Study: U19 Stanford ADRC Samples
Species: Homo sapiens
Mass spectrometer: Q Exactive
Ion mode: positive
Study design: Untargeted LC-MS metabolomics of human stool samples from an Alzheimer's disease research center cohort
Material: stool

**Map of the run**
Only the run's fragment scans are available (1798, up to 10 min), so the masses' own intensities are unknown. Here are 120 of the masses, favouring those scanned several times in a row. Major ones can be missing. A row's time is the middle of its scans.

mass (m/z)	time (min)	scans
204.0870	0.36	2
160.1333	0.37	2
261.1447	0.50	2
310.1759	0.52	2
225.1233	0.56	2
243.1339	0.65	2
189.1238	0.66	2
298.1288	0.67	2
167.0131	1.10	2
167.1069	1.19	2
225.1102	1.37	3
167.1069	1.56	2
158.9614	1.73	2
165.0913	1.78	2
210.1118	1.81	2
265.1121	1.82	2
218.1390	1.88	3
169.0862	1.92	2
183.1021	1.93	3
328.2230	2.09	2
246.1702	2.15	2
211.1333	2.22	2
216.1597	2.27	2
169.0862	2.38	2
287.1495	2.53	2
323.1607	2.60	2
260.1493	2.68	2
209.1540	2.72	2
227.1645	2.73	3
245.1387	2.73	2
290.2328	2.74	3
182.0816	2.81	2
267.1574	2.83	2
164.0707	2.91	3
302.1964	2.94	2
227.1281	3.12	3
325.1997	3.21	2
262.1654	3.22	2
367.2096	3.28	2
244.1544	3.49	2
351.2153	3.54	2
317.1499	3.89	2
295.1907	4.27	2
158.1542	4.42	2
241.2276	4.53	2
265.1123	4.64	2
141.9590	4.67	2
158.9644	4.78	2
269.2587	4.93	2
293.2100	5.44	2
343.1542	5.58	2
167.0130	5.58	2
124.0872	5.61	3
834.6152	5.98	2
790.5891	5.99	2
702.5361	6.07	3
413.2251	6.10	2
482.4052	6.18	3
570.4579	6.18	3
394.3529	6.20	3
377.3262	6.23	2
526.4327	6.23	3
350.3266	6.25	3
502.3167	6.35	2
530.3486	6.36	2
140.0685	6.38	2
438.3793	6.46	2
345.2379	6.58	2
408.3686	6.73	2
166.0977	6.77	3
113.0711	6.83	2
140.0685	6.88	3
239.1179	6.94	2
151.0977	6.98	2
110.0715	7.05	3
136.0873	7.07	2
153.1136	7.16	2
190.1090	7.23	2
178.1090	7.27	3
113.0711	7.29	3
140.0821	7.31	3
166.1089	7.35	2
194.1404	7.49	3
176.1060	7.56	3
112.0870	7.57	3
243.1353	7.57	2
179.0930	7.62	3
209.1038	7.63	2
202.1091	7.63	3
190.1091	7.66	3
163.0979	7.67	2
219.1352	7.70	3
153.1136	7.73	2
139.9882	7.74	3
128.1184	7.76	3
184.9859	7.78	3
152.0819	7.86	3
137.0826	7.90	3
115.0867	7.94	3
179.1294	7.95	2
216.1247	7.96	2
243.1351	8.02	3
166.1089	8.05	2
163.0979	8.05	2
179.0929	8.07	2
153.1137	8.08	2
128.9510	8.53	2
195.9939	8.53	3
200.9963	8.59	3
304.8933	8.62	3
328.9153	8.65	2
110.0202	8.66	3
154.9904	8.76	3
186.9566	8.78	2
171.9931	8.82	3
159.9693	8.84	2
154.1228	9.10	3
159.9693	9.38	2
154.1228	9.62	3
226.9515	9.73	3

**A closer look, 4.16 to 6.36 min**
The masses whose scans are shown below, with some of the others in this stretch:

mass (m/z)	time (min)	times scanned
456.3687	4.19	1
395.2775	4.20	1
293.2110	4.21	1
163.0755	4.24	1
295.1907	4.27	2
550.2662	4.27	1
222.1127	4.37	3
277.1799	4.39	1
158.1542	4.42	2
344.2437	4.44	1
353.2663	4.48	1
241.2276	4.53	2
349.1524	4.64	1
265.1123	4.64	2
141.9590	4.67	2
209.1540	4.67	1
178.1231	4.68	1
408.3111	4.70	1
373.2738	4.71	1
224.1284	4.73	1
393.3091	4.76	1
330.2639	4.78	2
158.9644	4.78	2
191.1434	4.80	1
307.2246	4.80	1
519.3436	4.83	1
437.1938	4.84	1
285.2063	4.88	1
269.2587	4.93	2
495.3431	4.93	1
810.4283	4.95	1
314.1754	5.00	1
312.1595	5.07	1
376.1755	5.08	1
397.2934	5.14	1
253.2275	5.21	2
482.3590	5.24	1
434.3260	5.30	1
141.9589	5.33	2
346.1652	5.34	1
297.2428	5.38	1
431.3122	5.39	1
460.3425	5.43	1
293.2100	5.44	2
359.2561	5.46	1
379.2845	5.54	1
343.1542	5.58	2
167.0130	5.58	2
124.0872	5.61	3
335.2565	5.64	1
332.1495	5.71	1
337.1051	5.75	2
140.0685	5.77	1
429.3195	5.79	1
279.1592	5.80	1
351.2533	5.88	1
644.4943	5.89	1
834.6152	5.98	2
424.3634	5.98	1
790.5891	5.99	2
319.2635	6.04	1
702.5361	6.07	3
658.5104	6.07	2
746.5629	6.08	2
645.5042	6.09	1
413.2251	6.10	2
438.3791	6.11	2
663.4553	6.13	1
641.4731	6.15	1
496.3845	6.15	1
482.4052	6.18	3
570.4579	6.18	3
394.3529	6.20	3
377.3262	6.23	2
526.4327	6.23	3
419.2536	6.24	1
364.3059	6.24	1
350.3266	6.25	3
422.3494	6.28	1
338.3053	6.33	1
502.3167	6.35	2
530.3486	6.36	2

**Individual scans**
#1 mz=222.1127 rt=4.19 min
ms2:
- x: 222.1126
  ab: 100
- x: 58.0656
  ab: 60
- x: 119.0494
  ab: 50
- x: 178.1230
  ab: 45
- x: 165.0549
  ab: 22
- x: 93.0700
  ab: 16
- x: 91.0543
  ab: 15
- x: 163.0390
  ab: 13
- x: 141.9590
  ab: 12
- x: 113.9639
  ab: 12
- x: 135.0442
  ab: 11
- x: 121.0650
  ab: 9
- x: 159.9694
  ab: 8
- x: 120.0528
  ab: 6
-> Composition C12H16NO3+; not identified further. Estimated probability 1.00.
Peak formulas, by exact mass:
  m/z 58.0656 C3H8N+
  m/z 91.0543 C7H7+
  m/z 93.0700 C7H9+
  m/z 119.0494 C8H7O+
  m/z 121.0650 C8H9O+
  m/z 135.0442 C8H7O2+ loss of C4H9NO
  m/z 163.0390 C9H7O3+ loss of C3H9N
  m/z 165.0549 C9H9O3+ loss of C3H7N
  m/z 178.1230 C11H16NO+ loss of CO2
  m/z 222.1126 precursor

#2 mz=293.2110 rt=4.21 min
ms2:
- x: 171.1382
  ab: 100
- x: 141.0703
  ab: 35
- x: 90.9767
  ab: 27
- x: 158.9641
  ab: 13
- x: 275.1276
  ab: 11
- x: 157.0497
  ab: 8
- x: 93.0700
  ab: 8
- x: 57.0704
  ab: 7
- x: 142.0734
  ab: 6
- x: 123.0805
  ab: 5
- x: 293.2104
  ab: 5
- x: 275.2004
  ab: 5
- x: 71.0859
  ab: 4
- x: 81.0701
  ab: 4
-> Composition C18H29O3+; not identified further. Estimated probability 0.99.
Peak formulas, by exact mass:
  m/z 57.0704 C4H9+
  m/z 71.0859 C5H11+
  m/z 81.0701 C6H9+
  m/z 93.0700 C7H9+
  m/z 123.0805 C8H11O+
  m/z 141.0703 C11H9+
  m/z 171.1382 C10H19O2+
  m/z 275.2004 C18H27O2+ loss of H2O
  m/z 293.2104 precursor

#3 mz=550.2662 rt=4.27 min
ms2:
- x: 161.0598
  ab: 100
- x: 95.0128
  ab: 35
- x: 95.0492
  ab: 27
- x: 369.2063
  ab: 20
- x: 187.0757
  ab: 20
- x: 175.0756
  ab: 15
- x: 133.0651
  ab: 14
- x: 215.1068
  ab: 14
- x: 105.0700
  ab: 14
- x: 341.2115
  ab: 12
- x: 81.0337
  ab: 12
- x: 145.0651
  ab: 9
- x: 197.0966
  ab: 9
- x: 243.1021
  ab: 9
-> C28H40NO10+; most likely C28H36O10 as [M+NH4]+. No structure assigned. Estimated probability 0.77.
Peak formulas, by exact mass:
  m/z 81.0337 C5H5O+
  m/z 95.0128 C5H3O2+
  m/z 95.0492 C6H7O+
  m/z 105.0700 C8H9+
  m/z 133.0651 C9H9O+
  m/z 145.0651 C10H9O+
  m/z 161.0598 C10H9O2+
  m/z 175.0756 C11H11O2+
  m/z 187.0757 C12H11O2+
  m/z 197.0966 C14H13O+
  m/z 215.1068 C14H15O2+
  m/z 243.1021 C15H15O3+
  m/z 341.2115 C22H29O3+
  m/z 369.2063 C23H29O4+
Structure candidates for C28H36O10 [M+NH4]+, most likely first:
  Nomilinic acid, CC(=O)OC(CC(=O)O)C1(C)C(C(C)(C)O)CC(=O)C2(C)C1CCC1(C)C(c3ccoc3)OC(=O)C3OC312 0.34
  CC(=O)OC1CC2C(C)(C)OC(=O)CC(O)C2(C)C2C(O)CC3(C)C(c4ccoc4)OC(=O)C4OC43C12C 0.03
  other 0.63

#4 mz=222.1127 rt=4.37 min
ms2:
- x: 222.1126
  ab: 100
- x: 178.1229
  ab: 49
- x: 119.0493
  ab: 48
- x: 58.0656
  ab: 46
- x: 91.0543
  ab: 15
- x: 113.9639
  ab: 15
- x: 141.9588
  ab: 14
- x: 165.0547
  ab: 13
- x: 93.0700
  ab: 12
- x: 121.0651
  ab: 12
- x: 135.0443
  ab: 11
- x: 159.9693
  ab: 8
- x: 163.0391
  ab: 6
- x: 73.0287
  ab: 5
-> Composition C12H16NO3+; not identified further. Estimated probability 1.00.
Peak formulas, by exact mass:
  m/z 58.0656 C3H8N+
  m/z 73.0287 C3H5O2+
  m/z 91.0543 C7H7+
  m/z 93.0700 C7H9+
  m/z 119.0493 C8H7O+
  m/z 121.0651 C8H9O+
  m/z 135.0443 C8H7O2+ loss of C4H9NO
  m/z 163.0391 C9H7O3+ loss of C3H9N
  m/z 165.0547 C9H9O3+ loss of C3H7N
  m/z 178.1229 C11H16NO+ loss of CO2
  m/z 222.1126 precursor

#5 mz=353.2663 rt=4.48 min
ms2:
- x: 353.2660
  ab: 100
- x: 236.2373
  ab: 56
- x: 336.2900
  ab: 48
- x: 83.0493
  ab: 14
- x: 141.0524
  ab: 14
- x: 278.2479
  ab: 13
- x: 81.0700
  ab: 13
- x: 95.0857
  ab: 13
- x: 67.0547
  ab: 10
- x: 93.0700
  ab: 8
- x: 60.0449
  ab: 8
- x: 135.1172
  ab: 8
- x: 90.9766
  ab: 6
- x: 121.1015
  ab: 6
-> Fragments with one fitting formula: 135.1172 C10H15+, 121.1015 C9H13+, 95.0857 C7H11+, 93.0700 C7H9+, 83.0493 C5H7O+, 81.0700 C6H9+, 67.0547 C5H7+, 60.0449 C2H6NO+. No confident formula. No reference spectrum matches.

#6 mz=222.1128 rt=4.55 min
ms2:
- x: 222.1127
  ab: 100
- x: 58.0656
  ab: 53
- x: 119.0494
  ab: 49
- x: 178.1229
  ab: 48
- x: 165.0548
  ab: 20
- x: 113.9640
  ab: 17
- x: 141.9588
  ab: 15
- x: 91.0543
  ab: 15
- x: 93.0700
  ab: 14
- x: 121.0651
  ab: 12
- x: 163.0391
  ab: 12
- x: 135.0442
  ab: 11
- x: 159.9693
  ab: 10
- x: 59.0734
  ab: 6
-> Composition C12H16NO3+; not identified further. Estimated probability 1.00.
Peak formulas, by exact mass:
  m/z 58.0656 C3H8N+
  m/z 91.0543 C7H7+
  m/z 93.0700 C7H9+
  m/z 119.0494 C8H7O+
  m/z 121.0651 C8H9O+
  m/z 135.0442 C8H7O2+ loss of C4H9NO
  m/z 163.0391 C9H7O3+ loss of C3H9N
  m/z 165.0548 C9H9O3+ loss of C3H7N
  m/z 178.1229 C11H16NO+ loss of CO2
  m/z 222.1127 precursor

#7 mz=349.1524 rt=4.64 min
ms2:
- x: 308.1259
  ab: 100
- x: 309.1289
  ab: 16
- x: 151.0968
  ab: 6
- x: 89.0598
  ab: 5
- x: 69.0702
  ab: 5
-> Fragments with one fitting formula: 151.0968 C6H15O4+, 89.0598 C4H9O2+. No confident formula. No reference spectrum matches.

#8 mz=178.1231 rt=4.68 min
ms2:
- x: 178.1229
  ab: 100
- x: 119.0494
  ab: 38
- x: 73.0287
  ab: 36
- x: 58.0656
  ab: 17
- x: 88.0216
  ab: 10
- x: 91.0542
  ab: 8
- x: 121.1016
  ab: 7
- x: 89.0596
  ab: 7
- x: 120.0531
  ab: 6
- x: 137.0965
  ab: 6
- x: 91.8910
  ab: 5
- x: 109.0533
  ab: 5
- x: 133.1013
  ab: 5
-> Composition C11H16NO+; not identified further. Estimated probability 1.00.
Peak formulas, by exact mass:
  m/z 58.0656 C3H8N+
  m/z 91.0542 C7H7+ loss of C4H9NO
  m/z 109.0533 C6H7NO+•
  m/z 119.0494 C8H7O+ loss of C3H9N
  m/z 121.1016 C9H13+ loss of C2H3NO
  m/z 133.1013 C10H13+ loss of CH3NO
  m/z 137.0965 C9H13O+ loss of C2H3N
  m/z 178.1229 precursor
Structure candidates for C11H16NO [M]+, most likely first:
  trimethyl(phenacyl)azanium, C[N+](C)(C)CC(=O)c1ccccc1 0.26
  (2-formylphenyl)methyl-trimethylazanium, C[N+](C)(C)Cc1ccccc1C=O 0.20
  (3-formylphenyl)methyl-trimethylazanium, C[N+](C)(C)Cc1cccc(C=O)c1 0.13
  [(E)-2-(4-hydroxyphenyl)ethenyl]-trimethylazanium, C[N+](C)(C)C=Cc1ccc(O)cc1 0.12
  (4-formylphenyl)methyl-trimethylazanium, C[N+](C)(C)Cc1ccc(C=O)cc1 0.05
  other 0.24

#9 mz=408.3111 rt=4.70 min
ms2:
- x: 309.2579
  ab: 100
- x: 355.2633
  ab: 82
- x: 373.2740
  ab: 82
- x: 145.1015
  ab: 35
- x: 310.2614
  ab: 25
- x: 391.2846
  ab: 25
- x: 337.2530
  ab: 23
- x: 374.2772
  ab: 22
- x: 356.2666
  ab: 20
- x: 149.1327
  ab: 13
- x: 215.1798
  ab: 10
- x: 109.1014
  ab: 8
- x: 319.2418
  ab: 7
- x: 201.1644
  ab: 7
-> Formula C24H38O4, ion [M+NH4]+. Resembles 12-Ketolithocholic acid (CC(CCC(=O)O)C1CCC2C3CCC4CC(O)CCC4(C)C3CC(=O)C12C) but not peak for peak; possibly an isomer.
Peak formulas, by exact mass:
  m/z 109.1014 C8H13+
  m/z 145.1015 C11H13+
  m/z 149.1327 C11H17+
  m/z 201.1644 C15H21+
  m/z 215.1798 C16H23+
  m/z 309.2579 C23H33+
  m/z 337.2530 C24H33O+
  m/z 355.2633 C24H35O2+ loss of 2 H2O + NH3
  m/z 373.2740 C24H37O3+ loss of H2O + NH3
  m/z 391.2846 C24H39O4+ loss of NH3

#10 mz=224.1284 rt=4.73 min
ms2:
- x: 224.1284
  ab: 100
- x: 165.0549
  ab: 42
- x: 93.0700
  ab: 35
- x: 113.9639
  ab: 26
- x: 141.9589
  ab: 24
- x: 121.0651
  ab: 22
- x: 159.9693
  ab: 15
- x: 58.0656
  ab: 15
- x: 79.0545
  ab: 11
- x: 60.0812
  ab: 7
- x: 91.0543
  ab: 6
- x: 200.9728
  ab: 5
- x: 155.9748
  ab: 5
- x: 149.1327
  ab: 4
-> Composition C12H18NO3+; not identified further. Estimated probability 1.00.
Peak formulas, by exact mass:
  m/z 58.0656 C3H8N+
  m/z 60.0812 C3H10N+
  m/z 79.0545 C6H7+
  m/z 91.0543 C7H7+
  m/z 93.0700 C7H9+
  m/z 121.0651 C8H9O+
  m/z 149.1327 C11H17+ loss of CHNO3
  m/z 165.0549 C9H9O3+ loss of C3H9N
  m/z 224.1284 precursor

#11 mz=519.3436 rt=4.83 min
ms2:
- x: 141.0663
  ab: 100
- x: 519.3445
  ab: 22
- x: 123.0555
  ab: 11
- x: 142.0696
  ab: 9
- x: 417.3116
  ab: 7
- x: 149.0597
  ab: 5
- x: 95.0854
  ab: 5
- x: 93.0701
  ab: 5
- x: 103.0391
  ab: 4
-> Candidate ion formulas, none certain: C29H47N2O6+ 0.69. If C29H47N2O6+: peaks explained: 417.3116 C25H41N2O3+, 149.0597 C9H9O2+, 141.0663 C6H9N2O2+, 123.0555 C6H7N2O+, 103.0391 C4H7O3+, 95.0854 C7H11+, 93.0701 C7H9+. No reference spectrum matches.

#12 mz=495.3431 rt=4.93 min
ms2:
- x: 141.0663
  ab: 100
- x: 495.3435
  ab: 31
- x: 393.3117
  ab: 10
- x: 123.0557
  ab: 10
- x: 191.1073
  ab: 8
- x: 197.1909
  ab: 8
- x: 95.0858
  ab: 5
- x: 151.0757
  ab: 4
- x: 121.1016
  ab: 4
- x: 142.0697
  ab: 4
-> Candidate ion formulas, none certain: C27H47N2O6+ 0.71. If C27H47N2O6+: peaks explained: 393.3117 C23H41N2O3+, 197.1909 C13H25O+, 191.1073 C12H15O2+, 151.0757 C9H11O2+, 141.0663 C6H9N2O2+, 123.0557 C6H7N2O+, 121.1016 C9H13+, 95.0858 C7H11+. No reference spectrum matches.

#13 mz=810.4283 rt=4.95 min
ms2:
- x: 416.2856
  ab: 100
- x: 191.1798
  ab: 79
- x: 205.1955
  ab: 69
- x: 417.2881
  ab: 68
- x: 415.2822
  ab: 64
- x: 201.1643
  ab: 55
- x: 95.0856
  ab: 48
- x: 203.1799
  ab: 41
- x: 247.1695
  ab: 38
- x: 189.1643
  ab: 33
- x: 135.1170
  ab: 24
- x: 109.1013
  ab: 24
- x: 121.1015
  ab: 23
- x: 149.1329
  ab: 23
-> Best ion formula, uncertain: C41H64NO15+. Estimated probability 0.68.
Peak formulas, by exact mass:
  m/z 95.0856 C7H11+
  m/z 109.1013 C8H13+
  m/z 121.1015 C9H13+
  m/z 135.1170 C10H15+
  m/z 149.1329 C11H17+
  m/z 189.1643 C14H21+
  m/z 191.1798 C14H23+
  m/z 201.1643 C15H21+
  m/z 203.1799 C15H23+
  m/z 205.1955 C15H25+
  m/z 247.1695 C16H23O2+
  m/z 417.2881 C25H39NO4+•

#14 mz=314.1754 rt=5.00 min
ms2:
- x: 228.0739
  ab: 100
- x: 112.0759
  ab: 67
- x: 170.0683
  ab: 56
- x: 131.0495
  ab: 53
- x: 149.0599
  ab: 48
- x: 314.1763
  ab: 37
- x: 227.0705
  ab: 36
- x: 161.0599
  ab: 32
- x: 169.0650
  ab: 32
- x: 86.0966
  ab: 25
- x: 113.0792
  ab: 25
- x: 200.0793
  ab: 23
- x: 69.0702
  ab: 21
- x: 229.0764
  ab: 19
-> Composition C19H24NO3+; not identified further. Estimated probability 0.96. Class: Benzodioxoles.
Peak formulas, by exact mass:
  m/z 69.0702 C5H9+
  m/z 86.0966 C5H12N+
  m/z 112.0759 C6H10NO+
  m/z 131.0495 C9H7O+
  m/z 149.0599 C9H9O2+
  m/z 161.0599 C10H9O2+
  m/z 169.0650 C12H9O+
  m/z 227.0705 C14H11O3+ loss of C5H13N
  m/z 314.1763 precursor

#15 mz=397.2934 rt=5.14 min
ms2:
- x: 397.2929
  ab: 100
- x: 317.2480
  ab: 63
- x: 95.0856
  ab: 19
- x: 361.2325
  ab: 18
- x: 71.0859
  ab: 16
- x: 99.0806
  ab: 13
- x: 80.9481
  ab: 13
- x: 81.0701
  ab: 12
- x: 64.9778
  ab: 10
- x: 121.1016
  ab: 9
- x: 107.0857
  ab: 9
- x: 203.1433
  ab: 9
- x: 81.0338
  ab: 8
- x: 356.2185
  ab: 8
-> Fragments with one fitting formula: 121.1016 C9H13+, 107.0857 C8H11+, 99.0806 C6H11O+, 95.0856 C7H11+, 81.0701 C6H9+, 81.0338 C5H5O+, 71.0859 C5H11+. No confident formula. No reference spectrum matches.

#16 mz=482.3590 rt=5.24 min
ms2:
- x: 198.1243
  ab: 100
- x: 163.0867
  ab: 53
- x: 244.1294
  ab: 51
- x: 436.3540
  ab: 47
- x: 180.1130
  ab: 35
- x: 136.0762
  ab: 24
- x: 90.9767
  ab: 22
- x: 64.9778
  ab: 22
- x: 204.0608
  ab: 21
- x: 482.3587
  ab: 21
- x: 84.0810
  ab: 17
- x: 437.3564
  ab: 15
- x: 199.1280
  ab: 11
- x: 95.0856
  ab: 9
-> Mass differences fit CH2O2 to 436.3540. Candidate ion formulas, none certain: C26H48N3O5+ 0.61. The first would be C26H47N3O5 as [M+H]+. If C26H48N3O5+: assigned product ions: 436.3540 C25H46N3O3+, 244.1294 C10H18N3O4+, 198.1243 C9H16N3O2+, 180.1130 C9H14N3O+, 163.0867 C9H11N2O+, 136.0762 C8H10NO+, 95.0856 C7H11+, 84.0810 C5H10N+. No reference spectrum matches.

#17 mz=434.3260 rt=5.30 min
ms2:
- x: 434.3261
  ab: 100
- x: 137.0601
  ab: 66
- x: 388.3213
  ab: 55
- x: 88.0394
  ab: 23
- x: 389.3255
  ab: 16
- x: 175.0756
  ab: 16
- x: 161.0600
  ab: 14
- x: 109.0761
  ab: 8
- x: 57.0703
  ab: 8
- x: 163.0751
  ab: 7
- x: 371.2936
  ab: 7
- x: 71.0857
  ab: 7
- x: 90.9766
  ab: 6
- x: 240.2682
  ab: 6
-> C26H44NO4+; most likely C26H43NO4 as [M+H]+. No structure assigned. Estimated probability 0.82.
Peak formulas, by exact mass:
  m/z 57.0703 C4H9+
  m/z 71.0857 C5H11+
  m/z 88.0394 C3H6NO2+
  m/z 137.0601 C8H9O2+
  m/z 161.0600 C10H9O2+
  m/z 163.0751 C10H11O2+
  m/z 175.0756 C11H11O2+
  m/z 240.2682 C16H34N+
  m/z 388.3213 C25H42NO2+ loss of CH2O2
  m/z 434.3261 precursor

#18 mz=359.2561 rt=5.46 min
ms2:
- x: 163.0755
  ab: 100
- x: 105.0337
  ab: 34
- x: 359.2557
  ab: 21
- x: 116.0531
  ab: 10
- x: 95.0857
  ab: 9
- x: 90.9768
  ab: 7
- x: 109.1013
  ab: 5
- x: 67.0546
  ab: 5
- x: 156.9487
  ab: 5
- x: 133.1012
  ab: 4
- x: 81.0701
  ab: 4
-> Best ion formula, uncertain: C21H36NaO3+. Another ion of the same compound would help confirm this. Estimated probability 0.63.
Peak formulas, by exact mass:
  m/z 67.0546 C5H7+
  m/z 81.0701 C6H9+
  m/z 95.0857 C7H11+
  m/z 105.0337 C7H5O+
  m/z 109.1013 C8H13+
  m/z 133.1012 C10H13+
  m/z 163.0755 C10H11O2+
  m/z 359.2557 precursor

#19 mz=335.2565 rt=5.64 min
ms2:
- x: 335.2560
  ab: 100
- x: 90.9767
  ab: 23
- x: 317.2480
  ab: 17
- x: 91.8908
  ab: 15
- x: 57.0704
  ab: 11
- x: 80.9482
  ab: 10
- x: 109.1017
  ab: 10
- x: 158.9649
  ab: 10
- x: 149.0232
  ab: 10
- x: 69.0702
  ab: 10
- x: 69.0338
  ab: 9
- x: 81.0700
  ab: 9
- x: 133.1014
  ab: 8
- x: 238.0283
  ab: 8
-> Composition C19H36NaO3+; not identified further. Another ion of the same compound would help confirm this.

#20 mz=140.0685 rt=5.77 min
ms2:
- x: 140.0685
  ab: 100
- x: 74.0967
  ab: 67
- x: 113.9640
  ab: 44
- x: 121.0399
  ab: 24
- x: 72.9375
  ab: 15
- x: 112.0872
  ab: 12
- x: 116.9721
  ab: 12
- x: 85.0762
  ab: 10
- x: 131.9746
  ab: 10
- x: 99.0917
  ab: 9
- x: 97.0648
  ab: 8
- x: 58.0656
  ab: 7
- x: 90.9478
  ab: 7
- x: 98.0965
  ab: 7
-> Best ion formula, uncertain: C5H11NNaO2+. The call may need more than this one scan. Much of the strong signal is not assigned to this ion.

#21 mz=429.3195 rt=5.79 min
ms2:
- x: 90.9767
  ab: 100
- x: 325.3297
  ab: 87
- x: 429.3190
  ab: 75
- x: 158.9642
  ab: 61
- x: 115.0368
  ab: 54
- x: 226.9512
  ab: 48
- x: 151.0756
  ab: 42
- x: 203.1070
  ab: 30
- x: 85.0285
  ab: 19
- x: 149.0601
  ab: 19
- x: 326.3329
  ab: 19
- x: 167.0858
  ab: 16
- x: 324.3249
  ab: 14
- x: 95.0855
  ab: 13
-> Best ion formula, uncertain: C22H46NaO6+. This scan alone may not settle the call.

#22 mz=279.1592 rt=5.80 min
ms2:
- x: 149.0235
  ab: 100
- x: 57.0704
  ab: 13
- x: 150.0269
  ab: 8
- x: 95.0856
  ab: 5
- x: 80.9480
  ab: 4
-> [M+H]+ of C16H22O4; a weak lead is Dibutyl phthalate, CCCCOC(=O)c1ccccc1C(=O)OCCCC or something close to it. Estimated probability 0.66. Class: Benzene and substituted derivatives.
Peak formulas, by exact mass:
  m/z 57.0704 C4H9+
  m/z 95.0856 C7H11+
  m/z 149.0235 C8H5O3+

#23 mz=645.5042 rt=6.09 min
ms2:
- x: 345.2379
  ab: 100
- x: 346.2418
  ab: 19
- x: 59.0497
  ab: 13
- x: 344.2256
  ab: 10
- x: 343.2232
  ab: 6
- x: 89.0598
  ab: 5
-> Fragments with one fitting formula: 59.0497 C3H7O+. Candidate ion formulas, none certain: C35H69N2O8+ 0.09. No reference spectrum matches.

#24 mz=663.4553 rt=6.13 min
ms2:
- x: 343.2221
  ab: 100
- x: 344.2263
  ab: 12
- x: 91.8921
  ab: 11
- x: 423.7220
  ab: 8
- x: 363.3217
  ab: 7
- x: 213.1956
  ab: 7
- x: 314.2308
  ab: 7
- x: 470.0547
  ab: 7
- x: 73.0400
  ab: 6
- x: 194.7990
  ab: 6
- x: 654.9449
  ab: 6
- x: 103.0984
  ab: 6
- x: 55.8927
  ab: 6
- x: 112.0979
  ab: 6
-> Fragments with one fitting formula: 103.0984 C3H11N4+, 73.0400 C2H5N2O+. No confident formula. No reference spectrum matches.

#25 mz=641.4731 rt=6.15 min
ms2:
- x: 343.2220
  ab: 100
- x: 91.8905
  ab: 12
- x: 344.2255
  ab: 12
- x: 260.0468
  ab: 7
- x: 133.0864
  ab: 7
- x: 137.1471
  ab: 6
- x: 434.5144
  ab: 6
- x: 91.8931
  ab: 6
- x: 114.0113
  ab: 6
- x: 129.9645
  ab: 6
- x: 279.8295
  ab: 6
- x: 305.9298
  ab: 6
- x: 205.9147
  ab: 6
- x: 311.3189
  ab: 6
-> Fragments with one fitting formula: 133.0864 C6H13O3+. No confident formula. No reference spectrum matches.

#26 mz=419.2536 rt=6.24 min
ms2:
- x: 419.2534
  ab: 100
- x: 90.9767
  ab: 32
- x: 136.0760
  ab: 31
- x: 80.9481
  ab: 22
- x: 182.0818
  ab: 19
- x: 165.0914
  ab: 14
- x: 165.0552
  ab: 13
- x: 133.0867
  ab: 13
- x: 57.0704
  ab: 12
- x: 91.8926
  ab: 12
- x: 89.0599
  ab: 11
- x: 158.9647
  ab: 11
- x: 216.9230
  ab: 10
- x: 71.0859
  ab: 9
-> Fragments with one fitting formula: 165.0914 C10H13O2+, 136.0760 C8H10NO+, 133.0867 C6H13O3+, 89.0599 C4H9O2+, 71.0859 C5H11+, 57.0704 C4H9+. No confident formula. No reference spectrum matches.

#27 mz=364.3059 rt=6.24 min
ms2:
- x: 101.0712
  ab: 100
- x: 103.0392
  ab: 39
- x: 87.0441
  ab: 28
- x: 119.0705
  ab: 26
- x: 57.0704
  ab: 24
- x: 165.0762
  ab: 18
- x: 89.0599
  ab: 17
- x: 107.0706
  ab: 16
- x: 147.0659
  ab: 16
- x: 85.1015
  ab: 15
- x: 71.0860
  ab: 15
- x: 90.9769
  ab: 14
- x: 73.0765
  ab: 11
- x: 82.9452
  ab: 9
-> C19H42NO5+; most likely C19H38O5 as [M+NH4]+. No structure assigned. Estimated probability 0.90.
Peak formulas, by exact mass:
  m/z 57.0704 C4H9+
  m/z 71.0860 C5H11+
  m/z 85.1015 C6H13+
  m/z 87.0441 C4H7O2+
  m/z 103.0392 C4H7O3+
  m/z 107.0706 C4H11O3+
  m/z 119.0705 C5H11O3+
  m/z 147.0659 C6H11O4+
  m/z 165.0762 C6H13O5+
Structure candidates for C19H38O5 [M+NH4]+, most likely first:
  2-[2-(2-tridecoxyethoxy)ethoxy]acetic acid, CCCCCCCCCCCCCOCCOCCOCC(=O)O 0.36
  other 0.64

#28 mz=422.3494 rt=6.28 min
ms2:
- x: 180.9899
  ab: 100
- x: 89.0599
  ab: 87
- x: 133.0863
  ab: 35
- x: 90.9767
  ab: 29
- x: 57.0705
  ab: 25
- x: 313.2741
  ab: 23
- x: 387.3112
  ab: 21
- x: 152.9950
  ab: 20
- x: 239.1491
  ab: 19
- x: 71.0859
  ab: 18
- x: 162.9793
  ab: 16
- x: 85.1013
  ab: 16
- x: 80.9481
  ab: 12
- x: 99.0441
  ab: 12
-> Fragments with one fitting formula: 133.0863 C6H13O3+, 99.0441 C5H7O2+, 89.0599 C4H9O2+, 85.1013 C6H13+, 71.0859 C5H11+, 57.0705 C4H9+. No confident formula. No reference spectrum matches.

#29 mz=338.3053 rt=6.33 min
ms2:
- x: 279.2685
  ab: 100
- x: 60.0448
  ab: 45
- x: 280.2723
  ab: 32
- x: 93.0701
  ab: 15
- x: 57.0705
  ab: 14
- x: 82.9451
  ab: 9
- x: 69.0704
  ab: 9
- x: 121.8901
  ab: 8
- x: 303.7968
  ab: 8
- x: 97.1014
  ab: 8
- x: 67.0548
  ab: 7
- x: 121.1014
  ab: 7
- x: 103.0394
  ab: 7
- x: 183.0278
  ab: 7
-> Composition C21H40NO2+; not identified further. Estimated probability 0.94.
Peak formulas, by exact mass:
  m/z 57.0705 C4H9+
  m/z 60.0448 C2H6NO+
  m/z 67.0548 C5H7+
  m/z 69.0704 C5H9+
  m/z 93.0701 C7H9+
  m/z 97.1014 C7H13+
  m/z 121.1014 C9H13+
  m/z 279.2685 C19H35O+ loss of C2H5NO

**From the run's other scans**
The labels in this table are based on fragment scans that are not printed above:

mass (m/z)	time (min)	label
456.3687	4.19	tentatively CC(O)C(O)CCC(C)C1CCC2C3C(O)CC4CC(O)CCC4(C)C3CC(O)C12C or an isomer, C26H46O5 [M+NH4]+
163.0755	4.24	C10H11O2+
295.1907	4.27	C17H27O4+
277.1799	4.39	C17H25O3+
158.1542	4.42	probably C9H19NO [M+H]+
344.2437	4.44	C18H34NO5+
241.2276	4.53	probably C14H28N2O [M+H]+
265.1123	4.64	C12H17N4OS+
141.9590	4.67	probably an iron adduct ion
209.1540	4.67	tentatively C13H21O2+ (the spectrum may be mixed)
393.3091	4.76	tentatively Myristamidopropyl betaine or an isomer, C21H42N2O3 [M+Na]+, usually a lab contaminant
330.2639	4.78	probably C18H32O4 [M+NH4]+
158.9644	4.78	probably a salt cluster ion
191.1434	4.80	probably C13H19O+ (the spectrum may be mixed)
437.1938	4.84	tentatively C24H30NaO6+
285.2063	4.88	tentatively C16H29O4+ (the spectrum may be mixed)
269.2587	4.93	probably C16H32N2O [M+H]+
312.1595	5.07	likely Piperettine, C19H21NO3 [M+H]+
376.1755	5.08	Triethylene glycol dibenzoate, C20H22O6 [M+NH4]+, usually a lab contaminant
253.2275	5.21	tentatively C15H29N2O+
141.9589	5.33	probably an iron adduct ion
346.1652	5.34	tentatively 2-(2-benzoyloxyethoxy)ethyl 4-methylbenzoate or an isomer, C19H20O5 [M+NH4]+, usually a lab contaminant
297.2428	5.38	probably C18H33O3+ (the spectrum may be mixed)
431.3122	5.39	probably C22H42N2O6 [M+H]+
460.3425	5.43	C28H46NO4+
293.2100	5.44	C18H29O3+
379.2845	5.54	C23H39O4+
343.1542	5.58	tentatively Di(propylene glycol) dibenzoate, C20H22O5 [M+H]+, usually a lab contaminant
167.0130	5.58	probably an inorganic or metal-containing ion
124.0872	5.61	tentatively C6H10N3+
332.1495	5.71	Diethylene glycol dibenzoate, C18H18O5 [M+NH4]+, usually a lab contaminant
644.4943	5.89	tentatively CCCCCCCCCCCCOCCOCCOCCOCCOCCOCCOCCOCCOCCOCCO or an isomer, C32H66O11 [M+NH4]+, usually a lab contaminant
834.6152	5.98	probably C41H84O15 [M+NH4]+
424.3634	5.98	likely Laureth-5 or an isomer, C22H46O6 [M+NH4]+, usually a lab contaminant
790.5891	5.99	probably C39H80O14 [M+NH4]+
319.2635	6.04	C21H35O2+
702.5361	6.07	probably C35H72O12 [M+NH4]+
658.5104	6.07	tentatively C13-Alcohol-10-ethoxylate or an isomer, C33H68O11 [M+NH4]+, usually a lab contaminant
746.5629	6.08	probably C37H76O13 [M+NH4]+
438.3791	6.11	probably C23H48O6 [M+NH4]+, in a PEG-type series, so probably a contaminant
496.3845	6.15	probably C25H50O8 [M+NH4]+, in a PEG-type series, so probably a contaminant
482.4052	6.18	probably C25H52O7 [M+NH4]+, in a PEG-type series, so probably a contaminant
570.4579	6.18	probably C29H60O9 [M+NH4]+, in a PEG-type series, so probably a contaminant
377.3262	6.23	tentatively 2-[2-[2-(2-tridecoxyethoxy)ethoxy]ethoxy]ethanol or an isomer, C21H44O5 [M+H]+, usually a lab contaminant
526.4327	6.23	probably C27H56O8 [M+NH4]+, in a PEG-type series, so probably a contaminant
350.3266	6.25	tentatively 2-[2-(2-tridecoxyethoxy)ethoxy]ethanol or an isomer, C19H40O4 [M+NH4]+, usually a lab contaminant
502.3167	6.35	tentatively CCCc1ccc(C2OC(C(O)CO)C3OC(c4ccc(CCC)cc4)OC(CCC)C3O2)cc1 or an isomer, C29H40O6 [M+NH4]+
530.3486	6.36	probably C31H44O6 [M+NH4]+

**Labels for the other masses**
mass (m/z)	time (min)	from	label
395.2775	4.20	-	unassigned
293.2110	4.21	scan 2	C18H29O3+
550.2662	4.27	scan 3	probably C28H36O10 [M+NH4]+
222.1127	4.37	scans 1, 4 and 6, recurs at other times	C12H16NO3+ (perhaps background, or a peak's tail)
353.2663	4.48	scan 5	unassigned
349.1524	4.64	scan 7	unassigned
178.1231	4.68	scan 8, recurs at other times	C11H16NO+ (perhaps background, or a peak's tail)
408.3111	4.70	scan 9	tentatively 12-Ketolithocholic acid or an isomer, C24H38O4 [M+NH4]+
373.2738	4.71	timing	probably [M+H-H2O]+ of the molecule that gives 408.3111 (tentatively 12-Ketolithocholic acid or an isomer)
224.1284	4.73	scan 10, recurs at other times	C12H18NO3+ (perhaps background, or a peak's tail)
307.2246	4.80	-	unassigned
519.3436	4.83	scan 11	unassigned
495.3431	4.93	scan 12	unassigned
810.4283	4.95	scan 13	tentatively C41H64NO15+
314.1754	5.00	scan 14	C19H24NO3+
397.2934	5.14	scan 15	unassigned
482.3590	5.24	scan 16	unassigned
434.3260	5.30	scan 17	probably C26H43NO4 [M+H]+
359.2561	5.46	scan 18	tentatively C21H36NaO3+
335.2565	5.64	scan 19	probably C19H36NaO3+
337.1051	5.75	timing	probably [M+Na]+ of the molecule that gives 332.1495 (Diethylene glycol dibenzoate), usually a lab contaminant
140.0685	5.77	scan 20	tentatively C5H11NNaO2+ (the spectrum may be mixed)
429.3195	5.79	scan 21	tentatively C22H46NaO6+
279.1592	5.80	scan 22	tentatively Dibutyl phthalate or an isomer, C16H22O4 [M+H]+, usually a lab contaminant
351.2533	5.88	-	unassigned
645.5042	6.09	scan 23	unassigned
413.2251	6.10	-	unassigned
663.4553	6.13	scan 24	unassigned
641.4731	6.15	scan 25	unassigned
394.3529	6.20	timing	probably [M+NH4]+ of the molecule that gives 377.3262 (C21H44O5), usually a lab contaminant
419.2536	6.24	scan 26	unassigned
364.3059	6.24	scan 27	probably C19H38O5 [M+NH4]+, in a PEG-type series, so probably a contaminant
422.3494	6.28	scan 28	unassigned
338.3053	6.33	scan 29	C21H40NO2+

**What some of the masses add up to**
- At 4.70 min, 2 masses probably come from one molecule, tentatively 12-Ketolithocholic acid or an isomer (C24H38O4): 408.3111 [M+NH4]+ and 373.2738 [M+H-H2O]+.
- At 5.71 min, 2 masses probably come from one molecule, Diethylene glycol dibenzoate (C18H18O5), usually a lab contaminant: 332.1495 [M+NH4]+ and 337.1051 [M+Na]+.
- At 6.23 min, 2 masses probably come from one molecule, tentatively 2-[2-[2-(2-tridecoxyethoxy)ethoxy]ethoxy]ethanol or an isomer (C21H44O5), usually a lab contaminant: 377.3262 [M+H]+ and 394.3529 [M+NH4]+.